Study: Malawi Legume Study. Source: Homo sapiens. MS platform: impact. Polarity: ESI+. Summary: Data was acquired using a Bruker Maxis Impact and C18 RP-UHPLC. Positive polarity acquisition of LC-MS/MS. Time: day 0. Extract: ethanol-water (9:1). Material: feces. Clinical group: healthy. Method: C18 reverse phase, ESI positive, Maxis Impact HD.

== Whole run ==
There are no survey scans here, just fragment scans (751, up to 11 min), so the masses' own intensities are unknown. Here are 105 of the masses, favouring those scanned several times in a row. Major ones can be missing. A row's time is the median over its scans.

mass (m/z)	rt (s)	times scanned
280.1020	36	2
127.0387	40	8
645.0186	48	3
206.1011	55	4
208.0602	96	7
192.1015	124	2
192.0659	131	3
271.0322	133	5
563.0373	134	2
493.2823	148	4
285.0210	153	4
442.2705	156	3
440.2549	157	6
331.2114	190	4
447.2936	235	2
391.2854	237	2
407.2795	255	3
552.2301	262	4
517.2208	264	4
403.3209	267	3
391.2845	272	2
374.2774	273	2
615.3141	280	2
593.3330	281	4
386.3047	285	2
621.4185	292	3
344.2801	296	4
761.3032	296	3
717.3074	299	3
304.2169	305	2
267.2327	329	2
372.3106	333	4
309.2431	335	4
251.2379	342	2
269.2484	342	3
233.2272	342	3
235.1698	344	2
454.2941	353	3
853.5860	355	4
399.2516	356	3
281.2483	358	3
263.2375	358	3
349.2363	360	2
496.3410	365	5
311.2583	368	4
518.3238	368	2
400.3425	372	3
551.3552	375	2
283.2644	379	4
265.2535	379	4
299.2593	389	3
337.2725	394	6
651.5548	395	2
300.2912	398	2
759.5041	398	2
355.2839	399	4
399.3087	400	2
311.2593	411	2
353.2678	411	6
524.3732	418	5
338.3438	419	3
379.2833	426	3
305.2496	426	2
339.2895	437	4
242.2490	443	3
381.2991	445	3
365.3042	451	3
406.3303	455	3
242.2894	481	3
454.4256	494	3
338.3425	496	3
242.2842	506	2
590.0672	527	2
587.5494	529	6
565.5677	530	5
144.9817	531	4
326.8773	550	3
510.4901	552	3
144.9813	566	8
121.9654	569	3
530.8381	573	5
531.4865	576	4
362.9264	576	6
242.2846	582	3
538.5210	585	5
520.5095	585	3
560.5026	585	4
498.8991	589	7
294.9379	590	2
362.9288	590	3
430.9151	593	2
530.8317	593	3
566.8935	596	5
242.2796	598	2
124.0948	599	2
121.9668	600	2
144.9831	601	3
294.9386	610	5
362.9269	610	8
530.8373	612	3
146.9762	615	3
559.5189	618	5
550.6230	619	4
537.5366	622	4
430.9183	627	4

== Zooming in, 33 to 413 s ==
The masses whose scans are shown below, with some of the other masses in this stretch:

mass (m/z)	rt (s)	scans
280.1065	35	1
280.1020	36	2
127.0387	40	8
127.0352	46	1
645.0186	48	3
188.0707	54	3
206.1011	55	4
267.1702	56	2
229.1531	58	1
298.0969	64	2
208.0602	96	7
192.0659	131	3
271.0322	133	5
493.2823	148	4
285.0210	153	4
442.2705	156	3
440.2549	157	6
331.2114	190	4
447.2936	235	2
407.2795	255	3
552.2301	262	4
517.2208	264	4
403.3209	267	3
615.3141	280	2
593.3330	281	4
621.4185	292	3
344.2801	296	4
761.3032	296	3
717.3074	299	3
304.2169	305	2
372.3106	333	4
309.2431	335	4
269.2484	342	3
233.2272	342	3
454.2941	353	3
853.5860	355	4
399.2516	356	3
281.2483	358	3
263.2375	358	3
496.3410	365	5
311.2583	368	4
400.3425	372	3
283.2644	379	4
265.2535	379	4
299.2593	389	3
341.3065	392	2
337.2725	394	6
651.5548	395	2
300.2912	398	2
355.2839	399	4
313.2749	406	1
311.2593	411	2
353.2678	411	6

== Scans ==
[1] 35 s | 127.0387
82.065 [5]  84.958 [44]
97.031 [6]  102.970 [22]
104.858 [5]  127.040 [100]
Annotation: Ion formula probably C6H7O3+. A better scan would help confirm this.

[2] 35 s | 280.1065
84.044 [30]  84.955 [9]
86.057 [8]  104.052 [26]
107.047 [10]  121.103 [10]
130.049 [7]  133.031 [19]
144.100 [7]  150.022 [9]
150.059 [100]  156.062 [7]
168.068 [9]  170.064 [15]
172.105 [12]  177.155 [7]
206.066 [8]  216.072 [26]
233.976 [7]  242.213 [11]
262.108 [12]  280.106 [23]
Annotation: No annotation.

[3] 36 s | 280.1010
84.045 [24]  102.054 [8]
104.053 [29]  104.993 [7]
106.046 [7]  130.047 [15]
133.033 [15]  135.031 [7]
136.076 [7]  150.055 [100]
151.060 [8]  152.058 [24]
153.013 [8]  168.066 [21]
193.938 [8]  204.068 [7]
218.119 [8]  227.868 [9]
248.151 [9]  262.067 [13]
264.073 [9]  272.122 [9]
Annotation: Ion formula probably C14H18NO3S+. (p = 0.53).
Peak formulas, by exact mass:
84.045 C4H6NO+
102.054 C4H8NO2+
104.053 C4H10NS+
133.033 C5H9O2S+
136.076 C8H10NO+
150.055 C8H8NO2+
168.066 C8H10NO3+
204.068 C8H14NO3S+
218.119 C13H16NO2+

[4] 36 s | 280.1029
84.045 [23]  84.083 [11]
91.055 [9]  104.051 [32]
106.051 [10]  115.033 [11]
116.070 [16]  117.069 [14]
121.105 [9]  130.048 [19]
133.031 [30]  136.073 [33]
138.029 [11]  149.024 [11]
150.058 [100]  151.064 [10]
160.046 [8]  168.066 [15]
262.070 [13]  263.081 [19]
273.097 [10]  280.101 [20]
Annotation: Small ions: 116.070 C5H10NO2+, 91.055 C7H7+, 84.045 C4H6NO+.

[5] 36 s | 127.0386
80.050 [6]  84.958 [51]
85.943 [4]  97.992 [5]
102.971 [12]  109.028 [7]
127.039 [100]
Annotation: Reads as inorganic or metal-containing ion. (p = 0.80)

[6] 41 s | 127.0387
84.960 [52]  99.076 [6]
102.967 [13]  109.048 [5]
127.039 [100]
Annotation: Ion formula probably C6H7O3+.

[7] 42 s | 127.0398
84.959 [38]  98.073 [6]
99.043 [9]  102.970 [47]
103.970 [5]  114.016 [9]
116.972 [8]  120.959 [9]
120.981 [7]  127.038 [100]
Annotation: Ion formula probably C6H7O3+. A better scan would help confirm this.

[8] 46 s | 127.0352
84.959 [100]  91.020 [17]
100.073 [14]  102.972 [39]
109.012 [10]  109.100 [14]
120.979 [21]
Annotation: Reads as inorganic or metal-containing ion. (p = 0.80)

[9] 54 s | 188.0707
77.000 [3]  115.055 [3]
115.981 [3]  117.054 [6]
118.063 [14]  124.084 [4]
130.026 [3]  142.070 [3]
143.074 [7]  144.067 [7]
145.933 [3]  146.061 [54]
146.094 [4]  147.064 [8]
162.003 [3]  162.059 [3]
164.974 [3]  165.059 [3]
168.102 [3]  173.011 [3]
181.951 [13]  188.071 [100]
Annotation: Composition C11H10NO2+; not identified further.

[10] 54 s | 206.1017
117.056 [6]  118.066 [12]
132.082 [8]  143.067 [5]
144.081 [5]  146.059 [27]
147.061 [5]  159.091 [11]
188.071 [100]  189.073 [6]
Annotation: Small ions: 144.081 C10H10N+, 118.066 C8H8N+.

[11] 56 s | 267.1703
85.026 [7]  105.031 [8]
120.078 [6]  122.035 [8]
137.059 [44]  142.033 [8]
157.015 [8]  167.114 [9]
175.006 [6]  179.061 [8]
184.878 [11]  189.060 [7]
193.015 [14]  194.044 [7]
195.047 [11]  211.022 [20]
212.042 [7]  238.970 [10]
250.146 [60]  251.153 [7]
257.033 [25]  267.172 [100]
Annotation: C14H23N2O3+; most likely C14H22N2O3 as [M+H]+. No structure assigned.

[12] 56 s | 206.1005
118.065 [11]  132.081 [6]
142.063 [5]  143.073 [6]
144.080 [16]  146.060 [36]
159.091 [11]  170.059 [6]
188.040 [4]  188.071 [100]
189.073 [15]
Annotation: Small ions: 144.080 C10H10N+, 132.081 C9H10N+, 118.065 C8H8N+.

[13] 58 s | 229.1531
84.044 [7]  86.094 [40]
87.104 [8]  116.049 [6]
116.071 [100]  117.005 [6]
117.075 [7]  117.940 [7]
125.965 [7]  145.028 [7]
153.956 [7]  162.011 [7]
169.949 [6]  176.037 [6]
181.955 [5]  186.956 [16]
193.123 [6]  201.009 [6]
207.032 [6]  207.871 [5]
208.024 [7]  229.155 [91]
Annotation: C11H21N2O3+; most likely C11H20N2O3 as [M+H]+. No structure assigned. (p = 0.82). Class: Carboxylic acids and derivatives. A better scan would help confirm this.
Peak formulas, by exact mass:
84.044 C4H6NO+
116.049 C8H6N+
116.071 C5H10NO2+
229.155 precursor
Candidates for C11H20N2O3 [M+H]+, with the chance of each:
H-Ile-Pro-OH, CCC(C)C(N)C(=O)N1CCCC1C(=O)O 16%
Leucylproline, CC(C)CC(N)C(=O)N1CCCC1C(=O)O 11%
other 73%

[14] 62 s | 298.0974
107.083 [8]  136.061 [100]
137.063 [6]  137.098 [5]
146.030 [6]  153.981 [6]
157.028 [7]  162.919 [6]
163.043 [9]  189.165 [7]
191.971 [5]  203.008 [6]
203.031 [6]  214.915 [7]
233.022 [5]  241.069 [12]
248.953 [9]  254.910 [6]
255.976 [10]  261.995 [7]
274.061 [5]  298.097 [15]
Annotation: [M+H]+ of C11H15N5O3S; best candidate, uncertain: 5'-methylthioadenosine, CSCC1OC(n2cnc3c(N)ncnc32)C(O)C1O. (p = 0.56). Class: 5'-deoxyribonucleosides.
Peak formulas, by exact mass:
136.061 C5H6N5+
163.043 C6H11O3S+
298.097 precursor
Candidates for C11H15N5O3S [M+H]+, with the chance of each:
5'-methylthioadenosine, CSCC1OC(n2cnc3c(N)ncnc32)C(O)C1O 56%
CSC1C(O)C(CO)OC1n1cnc2c(N)ncnc21 3%
other 41%

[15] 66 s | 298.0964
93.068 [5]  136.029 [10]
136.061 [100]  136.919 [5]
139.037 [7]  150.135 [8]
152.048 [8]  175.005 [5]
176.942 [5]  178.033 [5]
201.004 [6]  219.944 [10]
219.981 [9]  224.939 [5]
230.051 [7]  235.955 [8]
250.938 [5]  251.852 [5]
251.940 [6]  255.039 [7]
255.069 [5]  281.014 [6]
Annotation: [M+H]+ of C11H15N5O3S; best candidate, uncertain: 5'-methylthioadenosine, CSCC1OC(n2cnc3c(N)ncnc32)C(O)C1O. A better scan would help confirm this. (p = 0.61).
Peak formulas, by exact mass:
136.061 C5H6N5+
152.048 C3H10N3O2S+
178.033 C9H8NOS+
230.051 C10H8N5S+
Candidates for C11H15N5O3S [M+H]+, with the chance of each:
5'-methylthioadenosine, CSCC1OC(n2cnc3c(N)ncnc32)C(O)C1O 61%
CSC1C(O)C(CO)OC1n1cnc2c(N)ncnc21 4%
CC1(n2cnc3c(N)ncnc32)OC(CO)C(O)C1S 4%
other 31%

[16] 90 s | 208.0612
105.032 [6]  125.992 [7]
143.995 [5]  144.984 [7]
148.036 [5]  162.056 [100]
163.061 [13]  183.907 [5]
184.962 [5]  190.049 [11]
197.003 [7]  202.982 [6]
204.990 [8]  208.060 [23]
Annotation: Composition C10H10NO4+; not identified further. A better scan would help confirm this.

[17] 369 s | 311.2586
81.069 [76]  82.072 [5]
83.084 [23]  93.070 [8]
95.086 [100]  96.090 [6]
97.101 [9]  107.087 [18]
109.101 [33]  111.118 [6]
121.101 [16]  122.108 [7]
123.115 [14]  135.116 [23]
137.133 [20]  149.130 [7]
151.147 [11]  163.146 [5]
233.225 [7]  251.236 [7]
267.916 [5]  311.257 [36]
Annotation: Composition C19H35O3+; not identified further. (p = 1.00). Class: Fatty Acyls.
Peak formulas, by exact mass:
81.069 C6H9+
93.070 C7H9+
95.086 C7H11+
97.101 C7H13+
107.087 C8H11+
109.101 C8H13+
121.101 C9H13+
135.116 C10H15+
137.133 C10H17+
151.147 C11H19+
233.225 C17H29+
251.236 C17H31O+
311.257 precursor

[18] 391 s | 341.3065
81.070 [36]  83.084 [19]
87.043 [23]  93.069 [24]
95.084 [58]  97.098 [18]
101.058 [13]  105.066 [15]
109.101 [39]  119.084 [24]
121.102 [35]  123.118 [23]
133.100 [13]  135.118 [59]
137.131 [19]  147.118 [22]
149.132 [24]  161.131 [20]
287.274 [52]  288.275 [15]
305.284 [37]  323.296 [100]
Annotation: Composition C21H41O3+; not identified further. (p = 1.00).
Peak formulas, by exact mass:
81.070 C6H9+
93.069 C7H9+
95.084 C7H11+
109.101 C8H13+
121.102 C9H13+
123.118 C9H15+
135.118 C10H15+
137.131 C10H17+
147.118 C11H15+
149.132 C11H17+
161.131 C12H17+
287.274 C21H35+
305.284 C21H37O+
323.296 C21H39O2+

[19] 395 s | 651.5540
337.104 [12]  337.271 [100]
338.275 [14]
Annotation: Composition C38H76NaO6+; not identified further. (p = 0.95) Class: Fatty Acyls.

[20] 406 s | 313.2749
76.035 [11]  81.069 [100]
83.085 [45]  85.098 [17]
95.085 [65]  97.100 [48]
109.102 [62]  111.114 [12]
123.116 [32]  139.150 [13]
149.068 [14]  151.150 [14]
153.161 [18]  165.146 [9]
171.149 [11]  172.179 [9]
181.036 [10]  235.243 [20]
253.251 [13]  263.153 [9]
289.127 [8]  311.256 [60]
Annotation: Composition C19H37O3+; not identified further. (p = 0.99).
Peak formulas, by exact mass:
81.069 C6H9+
83.085 C6H11+
95.085 C7H11+
97.100 C7H13+
109.102 C8H13+
123.116 C9H15+
235.243 C17H31+
253.251 C17H33O+

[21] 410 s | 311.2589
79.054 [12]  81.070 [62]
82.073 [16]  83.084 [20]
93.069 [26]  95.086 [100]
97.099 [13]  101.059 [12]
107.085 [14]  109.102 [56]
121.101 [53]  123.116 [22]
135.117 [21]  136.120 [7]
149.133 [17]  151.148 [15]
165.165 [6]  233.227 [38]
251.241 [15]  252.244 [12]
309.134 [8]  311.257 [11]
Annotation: Composition C19H35O3+; not identified further. (p = 1.00). Class: Fatty Acyls.
Peak formulas, by exact mass:
79.054 C6H7+
81.070 C6H9+
83.084 C6H11+
93.069 C7H9+
95.086 C7H11+
101.059 C5H9O2+
107.085 C8H11+
109.102 C8H13+
121.101 C9H13+
123.116 C9H15+
135.117 C10H15+
149.133 C11H17+
151.148 C11H19+
165.165 C12H21+
233.227 C17H29+
311.257 precursor

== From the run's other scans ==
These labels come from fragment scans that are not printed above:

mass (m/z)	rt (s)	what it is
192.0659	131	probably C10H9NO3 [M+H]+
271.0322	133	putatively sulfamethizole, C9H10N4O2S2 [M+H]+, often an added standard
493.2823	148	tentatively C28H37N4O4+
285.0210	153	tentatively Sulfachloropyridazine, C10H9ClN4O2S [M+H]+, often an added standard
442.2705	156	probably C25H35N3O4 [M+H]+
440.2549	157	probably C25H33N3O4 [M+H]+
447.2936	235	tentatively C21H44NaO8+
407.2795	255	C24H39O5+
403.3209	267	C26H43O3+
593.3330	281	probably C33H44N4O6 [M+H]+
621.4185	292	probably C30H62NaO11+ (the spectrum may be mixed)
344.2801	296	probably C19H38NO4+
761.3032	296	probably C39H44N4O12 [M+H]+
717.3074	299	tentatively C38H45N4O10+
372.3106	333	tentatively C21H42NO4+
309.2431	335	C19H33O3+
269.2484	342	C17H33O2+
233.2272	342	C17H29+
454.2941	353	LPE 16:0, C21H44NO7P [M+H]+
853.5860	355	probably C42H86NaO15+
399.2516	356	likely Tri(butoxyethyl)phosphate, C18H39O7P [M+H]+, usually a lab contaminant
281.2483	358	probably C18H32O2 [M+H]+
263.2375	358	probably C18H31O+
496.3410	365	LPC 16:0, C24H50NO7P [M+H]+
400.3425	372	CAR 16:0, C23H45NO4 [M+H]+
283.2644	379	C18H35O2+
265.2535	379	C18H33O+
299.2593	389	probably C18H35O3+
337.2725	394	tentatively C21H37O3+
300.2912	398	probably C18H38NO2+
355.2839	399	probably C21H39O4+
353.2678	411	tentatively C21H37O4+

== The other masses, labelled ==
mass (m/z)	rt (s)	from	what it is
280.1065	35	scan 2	unlabelled
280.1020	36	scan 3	tentatively C14H18NO3S+
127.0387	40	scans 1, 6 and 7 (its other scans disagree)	tentatively C6H7O3+
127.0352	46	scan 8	probably an inorganic or metal-containing ion
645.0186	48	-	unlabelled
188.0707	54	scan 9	probably C11H10NO2+
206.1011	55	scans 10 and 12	unlabelled
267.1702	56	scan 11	probably C14H22N2O3 [M+H]+
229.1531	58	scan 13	probably C11H20N2O3 [M+H]+
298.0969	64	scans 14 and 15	tentatively 5'-methylthioadenosine, C11H15N5O3S [M+H]+
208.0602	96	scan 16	probably C10H10NO4+
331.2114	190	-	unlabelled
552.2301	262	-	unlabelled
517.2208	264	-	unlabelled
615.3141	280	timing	probably [M+Na]+ of the molecule that gives 593.3330 (C33H44N4O6)
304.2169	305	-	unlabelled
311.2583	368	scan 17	C19H35O3+
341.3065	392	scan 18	C21H41O3+
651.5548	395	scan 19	C38H76NaO6+
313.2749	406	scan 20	C19H37O3+
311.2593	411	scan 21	C19H35O3+

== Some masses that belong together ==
- At 281 s, 2 masses probably come from one molecule, C33H44N4O6: 593.3330 [M+H]+ and 615.3141 [M+Na]+.